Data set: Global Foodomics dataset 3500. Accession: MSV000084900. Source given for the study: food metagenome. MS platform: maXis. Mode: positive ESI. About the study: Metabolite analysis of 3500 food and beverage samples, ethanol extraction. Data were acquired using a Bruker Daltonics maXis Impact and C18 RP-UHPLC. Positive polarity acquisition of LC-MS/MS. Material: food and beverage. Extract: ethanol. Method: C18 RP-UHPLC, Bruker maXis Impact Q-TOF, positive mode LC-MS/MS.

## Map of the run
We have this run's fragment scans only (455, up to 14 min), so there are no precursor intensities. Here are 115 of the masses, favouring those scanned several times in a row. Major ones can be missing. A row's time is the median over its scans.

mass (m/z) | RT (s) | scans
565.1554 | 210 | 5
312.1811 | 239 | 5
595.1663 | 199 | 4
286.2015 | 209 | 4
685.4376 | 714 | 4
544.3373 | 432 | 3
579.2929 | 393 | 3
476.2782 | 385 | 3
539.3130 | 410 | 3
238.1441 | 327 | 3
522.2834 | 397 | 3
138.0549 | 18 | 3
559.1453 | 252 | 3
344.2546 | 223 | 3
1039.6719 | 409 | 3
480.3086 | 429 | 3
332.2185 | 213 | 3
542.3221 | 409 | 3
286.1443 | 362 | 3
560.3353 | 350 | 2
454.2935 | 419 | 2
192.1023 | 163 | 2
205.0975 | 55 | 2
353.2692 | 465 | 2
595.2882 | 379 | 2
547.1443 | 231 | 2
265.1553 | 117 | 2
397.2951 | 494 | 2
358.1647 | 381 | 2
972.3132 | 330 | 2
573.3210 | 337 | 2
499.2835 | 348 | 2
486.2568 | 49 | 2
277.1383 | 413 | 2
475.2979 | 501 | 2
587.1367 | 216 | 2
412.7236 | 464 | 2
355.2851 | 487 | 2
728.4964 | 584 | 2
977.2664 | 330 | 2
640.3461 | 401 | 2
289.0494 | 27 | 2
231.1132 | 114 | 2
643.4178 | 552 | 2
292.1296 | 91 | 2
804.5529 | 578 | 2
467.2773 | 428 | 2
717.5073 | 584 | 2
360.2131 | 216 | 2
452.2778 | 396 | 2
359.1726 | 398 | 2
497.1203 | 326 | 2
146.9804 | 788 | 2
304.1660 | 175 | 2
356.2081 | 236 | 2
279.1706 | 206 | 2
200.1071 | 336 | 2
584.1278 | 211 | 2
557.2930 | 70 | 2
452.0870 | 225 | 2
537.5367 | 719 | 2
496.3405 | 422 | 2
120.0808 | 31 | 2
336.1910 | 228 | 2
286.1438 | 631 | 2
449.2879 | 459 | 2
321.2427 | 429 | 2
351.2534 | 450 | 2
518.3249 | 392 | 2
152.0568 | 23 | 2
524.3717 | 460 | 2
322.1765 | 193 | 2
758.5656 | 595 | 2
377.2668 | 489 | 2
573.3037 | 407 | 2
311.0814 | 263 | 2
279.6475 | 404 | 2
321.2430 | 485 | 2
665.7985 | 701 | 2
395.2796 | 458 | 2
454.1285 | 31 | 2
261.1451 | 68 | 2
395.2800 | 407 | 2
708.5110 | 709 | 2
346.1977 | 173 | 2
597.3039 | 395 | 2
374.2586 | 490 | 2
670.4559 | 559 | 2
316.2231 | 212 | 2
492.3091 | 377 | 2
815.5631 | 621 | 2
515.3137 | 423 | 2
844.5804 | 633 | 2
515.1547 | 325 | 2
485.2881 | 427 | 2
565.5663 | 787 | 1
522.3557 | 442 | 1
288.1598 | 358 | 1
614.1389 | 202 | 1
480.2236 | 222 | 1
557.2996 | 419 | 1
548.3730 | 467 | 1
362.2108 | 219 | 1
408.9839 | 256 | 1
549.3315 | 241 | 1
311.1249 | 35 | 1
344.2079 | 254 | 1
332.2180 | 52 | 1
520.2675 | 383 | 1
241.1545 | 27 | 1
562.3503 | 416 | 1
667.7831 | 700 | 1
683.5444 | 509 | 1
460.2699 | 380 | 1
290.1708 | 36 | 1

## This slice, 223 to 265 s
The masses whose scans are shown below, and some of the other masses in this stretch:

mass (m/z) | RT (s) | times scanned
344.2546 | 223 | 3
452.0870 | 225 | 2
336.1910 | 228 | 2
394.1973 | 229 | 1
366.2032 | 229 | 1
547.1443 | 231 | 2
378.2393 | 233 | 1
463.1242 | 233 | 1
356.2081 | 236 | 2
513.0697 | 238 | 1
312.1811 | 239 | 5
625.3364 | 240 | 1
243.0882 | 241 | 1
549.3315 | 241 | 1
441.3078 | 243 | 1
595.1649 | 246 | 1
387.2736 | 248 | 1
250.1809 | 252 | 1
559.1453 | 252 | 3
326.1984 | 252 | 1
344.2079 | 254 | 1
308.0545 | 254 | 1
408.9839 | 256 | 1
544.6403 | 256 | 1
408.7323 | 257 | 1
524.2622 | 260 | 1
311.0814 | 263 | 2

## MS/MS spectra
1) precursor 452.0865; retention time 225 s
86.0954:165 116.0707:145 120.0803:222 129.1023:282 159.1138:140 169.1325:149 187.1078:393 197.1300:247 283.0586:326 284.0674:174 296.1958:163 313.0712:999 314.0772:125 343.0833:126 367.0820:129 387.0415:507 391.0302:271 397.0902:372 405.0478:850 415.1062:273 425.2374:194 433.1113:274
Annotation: Low-mass fragments fit 129.1023 C6H13N2O+, 120.0803 C8H10N+, 116.0707 C5H10NO2+. No formula scored well. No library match.

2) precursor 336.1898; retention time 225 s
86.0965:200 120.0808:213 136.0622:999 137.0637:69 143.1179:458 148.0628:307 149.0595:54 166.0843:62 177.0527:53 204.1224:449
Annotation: The ion is C15H27N3NaO4+. Another ion of the same compound would help confirm this. (p = 0.94).
Fragment ions:
  m/z 86.0965 C5H12N+
  m/z 120.0808 C8H10N+
  m/z 143.1179 C7H15N2O+ (C8H12NNaO3 lost)
  m/z 148.0628 C8H8N2O+•
  m/z 149.0595 C9H9O2+
  m/z 166.0843 C7H13NNaO2+ (C8H14N2O2 lost)
  m/z 177.0527 C8H10NaO3+ (C7H17N3O lost)
  m/z 204.1224 C9H18NO4+ (C6H9N2Na lost)

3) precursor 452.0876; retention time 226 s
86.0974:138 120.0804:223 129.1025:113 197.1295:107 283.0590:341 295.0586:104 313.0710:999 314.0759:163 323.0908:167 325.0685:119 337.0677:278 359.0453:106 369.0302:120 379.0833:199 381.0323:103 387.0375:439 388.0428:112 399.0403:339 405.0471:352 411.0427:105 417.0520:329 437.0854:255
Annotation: Low-mass fragments fit 129.1025 C6H13N2O+, 120.0804 C8H10N+. No formula scored well. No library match.

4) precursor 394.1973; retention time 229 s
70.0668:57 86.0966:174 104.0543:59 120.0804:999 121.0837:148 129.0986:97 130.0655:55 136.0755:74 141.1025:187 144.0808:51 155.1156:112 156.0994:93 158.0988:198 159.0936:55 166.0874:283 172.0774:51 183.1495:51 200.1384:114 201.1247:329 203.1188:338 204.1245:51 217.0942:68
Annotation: Ion C19H28N3O6+, likely [M+H]+ of C19H27N3O6; structure open. (p = 0.92). Likely class: Polypeptides. A better scan would help confirm this.
Fragment ions:
  m/z 86.0966 C5H12N+
  m/z 120.0804 C8H10N+
  m/z 130.0655 C9H8N+
  m/z 136.0755 C8H10NO+
  m/z 141.1025 C7H13N2O+
  m/z 144.0808 C10H10N+
  m/z 183.1495 C10H19N2O+
  m/z 203.1188 C12H15N2O+ (C7H13NO5 lost)
Candidates for C19H27N3O6 [M+H]+, with the chance of each:
  Asp-Phe-Ile, CCC(C)C(NC(=O)C(Cc1ccccc1)NC(=O)C(N)CC(=O)O)C(=O)O, p=0.07
  Asp-Phe-Leu, CC(C)CC(NC(=O)C(Cc1ccccc1)NC(=O)C(N)CC(=O)O)C(=O)O, p=0.05
  other, p=0.88

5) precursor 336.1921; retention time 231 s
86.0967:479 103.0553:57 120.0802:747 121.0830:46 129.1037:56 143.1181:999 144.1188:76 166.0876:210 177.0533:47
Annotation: Ion C17H26N3O4+, likely [M+H]+ of C17H25N3O4; structure open. (p = 0.98).
Fragment ions:
  m/z 86.0967 C5H12N+
  m/z 103.0553 C8H7+
  m/z 120.0802 C8H10N+
  m/z 143.1181 C7H15N2O+ (C10H11NO3 lost)
Candidates for C17H25N3O4 [M+H]+, with the chance of each:
  Gly-Ile-Phe, CCC(C)C(NC(=O)CN)C(=O)NC(Cc1ccccc1)C(=O)O, p=0.22
  Gly-Leu-Phe, CC(C)CC(NC(=O)CN)C(=O)NC(Cc1ccccc1)C(=O)O, p=0.19
  other, p=0.59

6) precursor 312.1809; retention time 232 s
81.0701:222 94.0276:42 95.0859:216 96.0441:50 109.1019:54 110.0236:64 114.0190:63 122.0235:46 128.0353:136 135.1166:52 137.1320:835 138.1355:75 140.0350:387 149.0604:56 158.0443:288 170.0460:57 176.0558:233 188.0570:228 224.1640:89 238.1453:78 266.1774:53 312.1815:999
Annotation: Ion C16H26NO5+, likely [M+H]+ of C16H25NO5; structure open. (p = 0.74).
Fragment ions:
  m/z 81.0701 C6H9+
  m/z 95.0859 C7H11+
  m/z 96.0441 C5H6NO+
  m/z 109.1019 C8H13+
  m/z 110.0236 C5H4NO2+
  m/z 114.0190 C4H4NO3+ (C12H22O2 lost)
  m/z 122.0235 C6H4NO2+ (C10H22O3 lost)
  m/z 128.0353 C5H6NO3+ (C11H20O2 lost)
  m/z 135.1166 C10H15+ (C6H11NO5 lost)
  m/z 137.1320 C10H17+ (C6H9NO5 lost)
  m/z 140.0350 C6H6NO3+ (C10H20O2 lost)
  m/z 149.0604 C9H9O2+ (C7H17NO3 lost)
  m/z 158.0443 C6H8NO4+ (C10H18O lost)
  m/z 176.0558 C6H10NO5+ (C10H16 lost)
  m/z 224.1640 C13H22NO2+ (C3H4O3 lost)
  m/z 312.1815 C16H26NO5+ (precursor)

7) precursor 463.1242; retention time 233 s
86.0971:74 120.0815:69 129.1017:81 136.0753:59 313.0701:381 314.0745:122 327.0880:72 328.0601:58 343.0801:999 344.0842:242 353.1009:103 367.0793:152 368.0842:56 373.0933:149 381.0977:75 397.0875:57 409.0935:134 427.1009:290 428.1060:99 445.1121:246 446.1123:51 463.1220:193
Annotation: The ion is C22H23O11+. (p = 1.00). Likely class: Flavonoids.
Fragment ions:
  m/z 313.0701 C17H13O6+ (C5H10O5 lost)
  m/z 343.0801 C18H15O7+ (C4H8O4 lost)
  m/z 353.1009 C20H17O6+ (C2H6O5 lost)
  m/z 373.0933 C19H17O8+ (C3H6O3 lost)
  m/z 381.0977 C21H17O7+
  m/z 409.0935 C22H17O8+ (3 H2O lost)
  m/z 445.1121 C22H21O10+ (H2O lost)
  m/z 463.1220 C22H23O11+ (precursor)

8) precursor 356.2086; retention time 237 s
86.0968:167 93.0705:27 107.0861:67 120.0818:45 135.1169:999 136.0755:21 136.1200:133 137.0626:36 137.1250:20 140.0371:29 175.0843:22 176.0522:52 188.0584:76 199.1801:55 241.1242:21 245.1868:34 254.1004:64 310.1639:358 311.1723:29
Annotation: Tentative composition C18H30NO6+. (p = 0.53).
Fragment ions:
  m/z 86.0968 C5H12N+
  m/z 107.0861 C8H11+
  m/z 120.0818 C8H10N+
  m/z 135.1169 C10H15+
  m/z 310.1639 C16H24NO5+ (C2H6O lost)

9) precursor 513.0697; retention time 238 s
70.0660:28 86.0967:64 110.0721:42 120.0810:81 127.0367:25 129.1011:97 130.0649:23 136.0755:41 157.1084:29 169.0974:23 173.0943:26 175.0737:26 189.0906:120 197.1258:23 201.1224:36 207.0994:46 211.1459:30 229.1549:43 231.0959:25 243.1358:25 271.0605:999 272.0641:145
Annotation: Tentative composition C21H21O13S+. (p = 0.52).
Fragment ions:
  m/z 189.0906 C12H13O2+
  m/z 271.0605 C15H11O5+
Candidates for C21H20O13S [M+H]+, with the chance of each:
  Thalassiolin C, O=c1cc(-c2ccc(O)cc2)oc2cc(OC3OC(CO)C(O)C(O)C3OS(=O)(=O)O)cc(O)c12, p=0.16
  O=c1c(-c2ccc(O)cc2)coc2cc(OC3OC(COS(=O)(=O)O)C(O)C(O)C3O)cc(O)c12 (in silico), p=0.03
  O=c1cc(-c2ccc(O)cc2)oc2cc(OC3OC(COS(=O)(=O)O)C(O)C(O)C3O)cc(O)c12 (in silico), p=0.03
  other, p=0.78

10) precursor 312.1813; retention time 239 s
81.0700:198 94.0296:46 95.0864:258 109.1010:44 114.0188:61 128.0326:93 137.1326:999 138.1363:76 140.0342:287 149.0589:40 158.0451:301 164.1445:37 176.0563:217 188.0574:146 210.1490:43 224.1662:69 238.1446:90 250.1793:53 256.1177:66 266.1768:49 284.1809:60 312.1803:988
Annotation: Ion C16H26NO5+, likely [M+H]+ of C16H25NO5; structure open. (p = 0.75).
Fragment ions:
  m/z 81.0700 C6H9+
  m/z 94.0296 C5H4NO+
  m/z 95.0864 C7H11+
  m/z 109.1010 C8H13+
  m/z 114.0188 C4H4NO3+ (C12H22O2 lost)
  m/z 137.1326 C10H17+ (C6H9NO5 lost)
  m/z 140.0342 C6H6NO3+ (C10H20O2 lost)
  m/z 149.0589 C9H9O2+ (C7H17NO3 lost)
  m/z 158.0451 C6H8NO4+ (C10H18O lost)
  m/z 176.0563 C6H10NO5+ (C10H16 lost)
  m/z 210.1490 C12H20NO2+ (C4H6O3 lost)
  m/z 238.1446 C13H20NO3+ (C3H6O2 lost)
  m/z 256.1177 C12H18NO5+ (C4H8 lost)
  m/z 312.1803 C16H26NO5+ (precursor)

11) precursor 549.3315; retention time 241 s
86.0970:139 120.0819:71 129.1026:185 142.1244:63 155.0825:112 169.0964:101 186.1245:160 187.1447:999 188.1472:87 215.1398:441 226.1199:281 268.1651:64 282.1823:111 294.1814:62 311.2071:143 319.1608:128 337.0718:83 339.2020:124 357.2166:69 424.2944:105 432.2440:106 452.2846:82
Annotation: Low-mass fragments fit 129.1026 C6H13N2O+, 86.0970 C5H12N+. No formula scored well. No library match.

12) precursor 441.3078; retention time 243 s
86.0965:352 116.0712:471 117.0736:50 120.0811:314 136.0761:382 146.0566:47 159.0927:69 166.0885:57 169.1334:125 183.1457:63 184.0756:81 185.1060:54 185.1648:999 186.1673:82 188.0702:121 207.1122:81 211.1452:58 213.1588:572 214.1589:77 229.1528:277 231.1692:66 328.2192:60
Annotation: Ion C22H41N4O5+, likely [M+H]+ of C22H40N4O5; structure open. (p = 0.95).
Fragment ions:
  m/z 86.0965 C5H12N+
  m/z 116.0712 C5H10NO2+
  m/z 120.0811 C8H10N+
  m/z 136.0761 C8H10NO+
  m/z 146.0566 C4H8N3O3+
  m/z 159.0927 C10H11N2+
  m/z 169.1334 C9H17N2O+
  m/z 184.0756 C12H10NO+
  m/z 185.1648 C10H21N2O+
  m/z 188.0702 C11H10NO2+
  m/z 207.1122 C11H15N2O2+
  m/z 211.1452 C11H19N2O2+
  m/z 214.1589 C15H20N+

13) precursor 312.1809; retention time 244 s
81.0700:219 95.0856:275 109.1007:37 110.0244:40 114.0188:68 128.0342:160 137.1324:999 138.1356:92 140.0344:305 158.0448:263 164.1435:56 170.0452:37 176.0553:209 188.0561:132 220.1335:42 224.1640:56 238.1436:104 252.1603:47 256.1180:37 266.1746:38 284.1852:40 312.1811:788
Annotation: Ion C16H26NO5+, likely [M+H]+ of C16H25NO5; structure open. (p = 0.76).
Fragment ions:
  m/z 81.0700 C6H9+
  m/z 95.0856 C7H11+
  m/z 110.0244 C5H4NO2+
  m/z 114.0188 C4H4NO3+ (C12H22O2 lost)
  m/z 128.0342 C5H6NO3+ (C11H20O2 lost)
  m/z 137.1324 C10H17+ (C6H9NO5 lost)
  m/z 140.0344 C6H6NO3+ (C10H20O2 lost)
  m/z 158.0448 C6H8NO4+ (C10H18O lost)
  m/z 164.1435 C11H18N+ (C5H8O5 lost)
  m/z 176.0553 C6H10NO5+ (C10H16 lost)
  m/z 188.0561 C7H10NO5+ (C9H16 lost)
  m/z 220.1335 C13H18NO2+ (C3H8O3 lost)
  m/z 224.1640 C13H22NO2+ (C3H4O3 lost)
  m/z 238.1436 C13H20NO3+ (C3H6O2 lost)
  m/z 252.1603 C14H22NO3+ (C2H4O2 lost)
  m/z 284.1852 C15H26NO4+ (CO lost)
  m/z 312.1811 C16H26NO5+ (precursor)

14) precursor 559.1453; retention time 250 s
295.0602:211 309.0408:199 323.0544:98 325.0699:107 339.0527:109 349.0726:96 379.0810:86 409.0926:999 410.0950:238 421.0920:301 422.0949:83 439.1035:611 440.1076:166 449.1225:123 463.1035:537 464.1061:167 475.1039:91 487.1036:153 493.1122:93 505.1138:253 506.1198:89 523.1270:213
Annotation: Tentative composition C27H27O13+. Another ion of the same compound would help confirm this. (p = 0.68).
Fragment ions:
  m/z 295.0602 C17H11O5+
  m/z 309.0408 C17H9O6+
  m/z 323.0544 C18H11O6+
  m/z 325.0699 C18H13O6+
  m/z 379.0810 C21H15O7+ (C6H12O6 lost)
  m/z 409.0926 C22H17O8+ (C5H10O5 lost)
  m/z 421.0920 C23H17O8+ (C4H10O5 lost)
  m/z 439.1035 C23H19O9+ (C4H8O4 lost)
  m/z 449.1225 C25H21O8+ (C2H6O5 lost)
  m/z 463.1035 C25H19O9+
  m/z 475.1039 C26H19O9+
  m/z 487.1036 C27H19O9+
  m/z 493.1122 C26H21O10+
  m/z 505.1138 C27H21O10+ (3 H2O lost)

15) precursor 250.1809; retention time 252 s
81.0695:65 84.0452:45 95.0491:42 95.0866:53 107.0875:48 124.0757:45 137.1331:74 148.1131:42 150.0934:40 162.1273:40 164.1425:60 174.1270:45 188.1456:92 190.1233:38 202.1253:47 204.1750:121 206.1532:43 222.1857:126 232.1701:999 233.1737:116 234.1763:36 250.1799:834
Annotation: Ion C15H24NO2+, likely [M+H]+ of C15H23NO2; structure open. (p = 0.76).
Fragment ions:
  m/z 81.0695 C6H9+ (C9H15NO2 lost)
  m/z 84.0452 C4H6NO+ (C11H18O lost)
  m/z 95.0491 C6H7O+ (C9H17NO lost)
  m/z 95.0866 C7H11+ (C8H13NO2 lost)
  m/z 124.0757 C7H10NO+ (C8H14O lost)
  m/z 137.1331 C10H17+ (C5H7NO2 lost)
  m/z 148.1131 C10H14N+ (C5H10O2 lost)
  m/z 174.1270 C12H16N+ (C3H8O2 lost)
  m/z 204.1750 C14H22N+ (CH2O2 lost)
  m/z 206.1532 C13H20NO+ (C2H4O lost)
  m/z 222.1857 C14H24NO+ (CO lost)
  m/z 232.1701 C15H22NO+ (H2O lost)
  m/z 250.1799 C15H24NO2+ (precursor)

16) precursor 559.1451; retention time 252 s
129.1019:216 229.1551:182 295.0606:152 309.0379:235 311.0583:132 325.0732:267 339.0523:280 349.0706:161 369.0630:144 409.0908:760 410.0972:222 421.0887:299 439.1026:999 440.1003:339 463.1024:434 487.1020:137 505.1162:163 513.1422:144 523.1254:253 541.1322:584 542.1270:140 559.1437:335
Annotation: Tentative formulas, best first: C19H31N2O15S+, score 0.11. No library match.

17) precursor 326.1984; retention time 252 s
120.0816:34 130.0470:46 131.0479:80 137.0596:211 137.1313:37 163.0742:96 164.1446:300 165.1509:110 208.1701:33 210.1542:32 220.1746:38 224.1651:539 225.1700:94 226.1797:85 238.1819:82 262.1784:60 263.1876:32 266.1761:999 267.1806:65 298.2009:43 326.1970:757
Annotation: Losses from the precursor: C2H4O2 to 266.1761, C6H10O5 to 164.1446. No formula scored well. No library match.

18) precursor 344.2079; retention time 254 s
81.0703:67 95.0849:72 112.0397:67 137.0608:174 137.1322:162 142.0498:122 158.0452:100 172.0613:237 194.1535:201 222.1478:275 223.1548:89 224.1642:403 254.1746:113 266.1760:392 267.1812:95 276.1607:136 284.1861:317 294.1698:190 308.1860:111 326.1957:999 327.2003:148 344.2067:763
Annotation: Ion C17H30NO6+, likely [M+H]+ of C17H29NO6; structure open. (p = 0.75).
Fragment ions:
  m/z 81.0703 C6H9+
  m/z 95.0849 C7H11+
  m/z 112.0397 C5H6NO2+
  m/z 137.0608 C8H9O2+
  m/z 137.1322 C10H17+
  m/z 142.0498 C6H8NO3+
  m/z 158.0452 C6H8NO4+ (C11H22O2 lost)
  m/z 172.0613 C7H10NO4+ (C10H20O2 lost)
  m/z 194.1535 C12H20NO+ (C5H10O5 lost)
  m/z 223.1548 C10H23O5+ (C7H7NO lost)
  m/z 224.1642 C13H22NO2+ (C4H8O4 lost)
  m/z 254.1746 C14H24NO3+ (C3H6O3 lost)
  m/z 266.1760 C15H24NO3+ (C2H6O3 lost)
  m/z 276.1607 C16H22NO3+
  m/z 284.1861 C15H26NO4+ (C2H4O2 lost)
  m/z 294.1698 C16H24NO4+
  m/z 308.1860 C17H26NO4+ (2 H2O lost)
  m/z 326.1957 C17H28NO5+ (H2O lost)
  m/z 344.2067 C17H30NO6+ (precursor)
Candidates for C17H29NO6 [M+H]+, with the chance of each:
  COC(=O)C1CC2(O)C(O)C(O)C(O)CC2N1CC1CCCCC1, p=0.40
  other, p=0.60

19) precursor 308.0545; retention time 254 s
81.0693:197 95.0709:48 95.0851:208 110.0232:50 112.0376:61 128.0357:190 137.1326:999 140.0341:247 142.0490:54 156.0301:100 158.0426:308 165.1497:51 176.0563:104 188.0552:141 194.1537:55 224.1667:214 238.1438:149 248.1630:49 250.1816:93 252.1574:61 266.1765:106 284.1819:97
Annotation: Low-mass fragments fit 140.0341 C6H6NO3+, 95.0851 C7H11+, 81.0693 C6H9+. No formula scored well. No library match.

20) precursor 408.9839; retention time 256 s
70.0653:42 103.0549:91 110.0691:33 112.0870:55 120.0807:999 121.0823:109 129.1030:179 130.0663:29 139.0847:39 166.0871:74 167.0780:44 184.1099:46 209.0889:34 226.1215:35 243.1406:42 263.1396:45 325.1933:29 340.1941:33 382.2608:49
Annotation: Low-mass fragments fit 166.0871 C9H12NO2+, 129.1030 C6H13N2O+, 120.0807 C8H10N+, 112.0870 C5H10N3+, 103.0549 C8H7+. No formula scored well. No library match.

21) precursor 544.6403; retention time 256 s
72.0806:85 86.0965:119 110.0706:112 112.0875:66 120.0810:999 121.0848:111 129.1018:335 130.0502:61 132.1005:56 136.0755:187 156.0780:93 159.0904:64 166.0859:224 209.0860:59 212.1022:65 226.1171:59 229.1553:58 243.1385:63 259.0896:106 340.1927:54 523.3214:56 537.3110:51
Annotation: Low-mass fragments fit 136.0755 C8H10NO+, 130.0502 C5H8NO3+, 120.0810 C8H10N+, 86.0965 C5H12N+, 72.0806 C4H10N+. No formula scored well. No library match.

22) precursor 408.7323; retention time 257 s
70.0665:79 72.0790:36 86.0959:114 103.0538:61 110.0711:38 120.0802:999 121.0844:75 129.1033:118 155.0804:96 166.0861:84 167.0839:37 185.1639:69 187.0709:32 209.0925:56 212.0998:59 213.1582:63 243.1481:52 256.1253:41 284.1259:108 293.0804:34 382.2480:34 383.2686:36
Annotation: Low-mass fragments fit 103.0538 C8H7+, 86.0959 C5H12N+. No formula scored well. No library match.

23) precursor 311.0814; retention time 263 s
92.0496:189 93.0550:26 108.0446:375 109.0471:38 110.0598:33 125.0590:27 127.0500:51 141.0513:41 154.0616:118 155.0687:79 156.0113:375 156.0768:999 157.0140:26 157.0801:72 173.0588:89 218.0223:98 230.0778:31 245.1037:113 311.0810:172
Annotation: Likely Sulfadimethoxine, COc1cc(NS(=O)(=O)c2ccc(N)cc2)nc(OC)n1 (C12H14N4O4S, [M+H]+). (p = 0.79). Likely class: Benzene and substituted derivatives.
Fragment ions:
  m/z 92.0496 C6H6N+ (*c1ccc(N)cc1)
  m/z 108.0446 C6H6NO+
  m/z 127.0500 C5H7N2O2+ (C7H8N2O2S lost)
  m/z 154.0616 C6H8N3O2+ (*Nc1cc(OC)nc(OC)n1)
  m/z 156.0113 C6H6NO2S+ (*S(=O)(=O)c1ccc(N)cc1)
  m/z 156.0768 C6H10N3O2+ (*Nc1cc(OC)nc(OC)n1)
  m/z 218.0223 C6H8N3O4S+ (*S(=O)(=O)Nc1cc(OC)nc(OC)n1)
  m/z 245.1037 C12H13N4O2+ (H2O2S lost)
  m/z 311.0810 C12H15N4O4S+ (precursor)
Candidates for C12H14N4O4S [M+H]+, with the chance of each:
  Sulfadimethoxine, COc1cc(NS(=O)(=O)c2ccc(N)cc2)nc(OC)n1, p=0.79
  sulphamoprine, COc1cc(OC)nc(NS(=O)(=O)c2ccc(N)cc2)n1, p=0.09
  Sulfadoxine, COc1ncnc(NS(=O)(=O)c2ccc(N)cc2)c1OC, p=0.05
  other, p=0.07

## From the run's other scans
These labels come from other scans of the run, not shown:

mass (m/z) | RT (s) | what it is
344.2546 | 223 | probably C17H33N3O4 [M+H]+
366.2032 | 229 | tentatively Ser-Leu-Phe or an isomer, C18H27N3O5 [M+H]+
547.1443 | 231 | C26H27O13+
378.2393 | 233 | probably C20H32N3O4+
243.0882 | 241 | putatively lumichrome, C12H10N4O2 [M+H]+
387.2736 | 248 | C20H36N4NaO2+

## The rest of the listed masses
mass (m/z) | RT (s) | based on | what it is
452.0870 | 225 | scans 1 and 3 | unassigned
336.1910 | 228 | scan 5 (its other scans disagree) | probably C17H25N3O4 [M+H]+
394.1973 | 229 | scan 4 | probably C19H27N3O6 [M+H]+
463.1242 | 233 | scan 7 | C22H23O11+
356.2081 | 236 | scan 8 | tentatively C18H30NO6+
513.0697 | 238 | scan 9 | tentatively C21H21O13S+
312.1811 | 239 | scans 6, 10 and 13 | probably C16H25NO5 [M+H]+
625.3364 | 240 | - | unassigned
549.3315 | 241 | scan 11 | unassigned
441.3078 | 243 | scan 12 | probably C22H40N4O5 [M+H]+
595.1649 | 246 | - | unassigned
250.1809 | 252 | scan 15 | probably C15H23NO2 [M+H]+
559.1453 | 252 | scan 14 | tentatively C27H27O13+
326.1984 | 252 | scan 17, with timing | probably [M+H-H2O]+ of the molecule that gives 344.2079 (C17H29NO6)
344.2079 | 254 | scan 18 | probably C17H29NO6 [M+H]+
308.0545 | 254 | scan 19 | unassigned
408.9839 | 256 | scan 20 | unassigned
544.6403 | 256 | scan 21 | unassigned
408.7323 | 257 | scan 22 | unassigned
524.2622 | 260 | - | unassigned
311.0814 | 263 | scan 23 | likely Sulfadimethoxine, C12H14N4O4S [M+H]+, often an added standard

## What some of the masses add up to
- At 254 s, 2 masses probably come from one molecule, C17H29NO6: 344.2079 [M+H]+ and 326.1984 [M+H-H2O]+.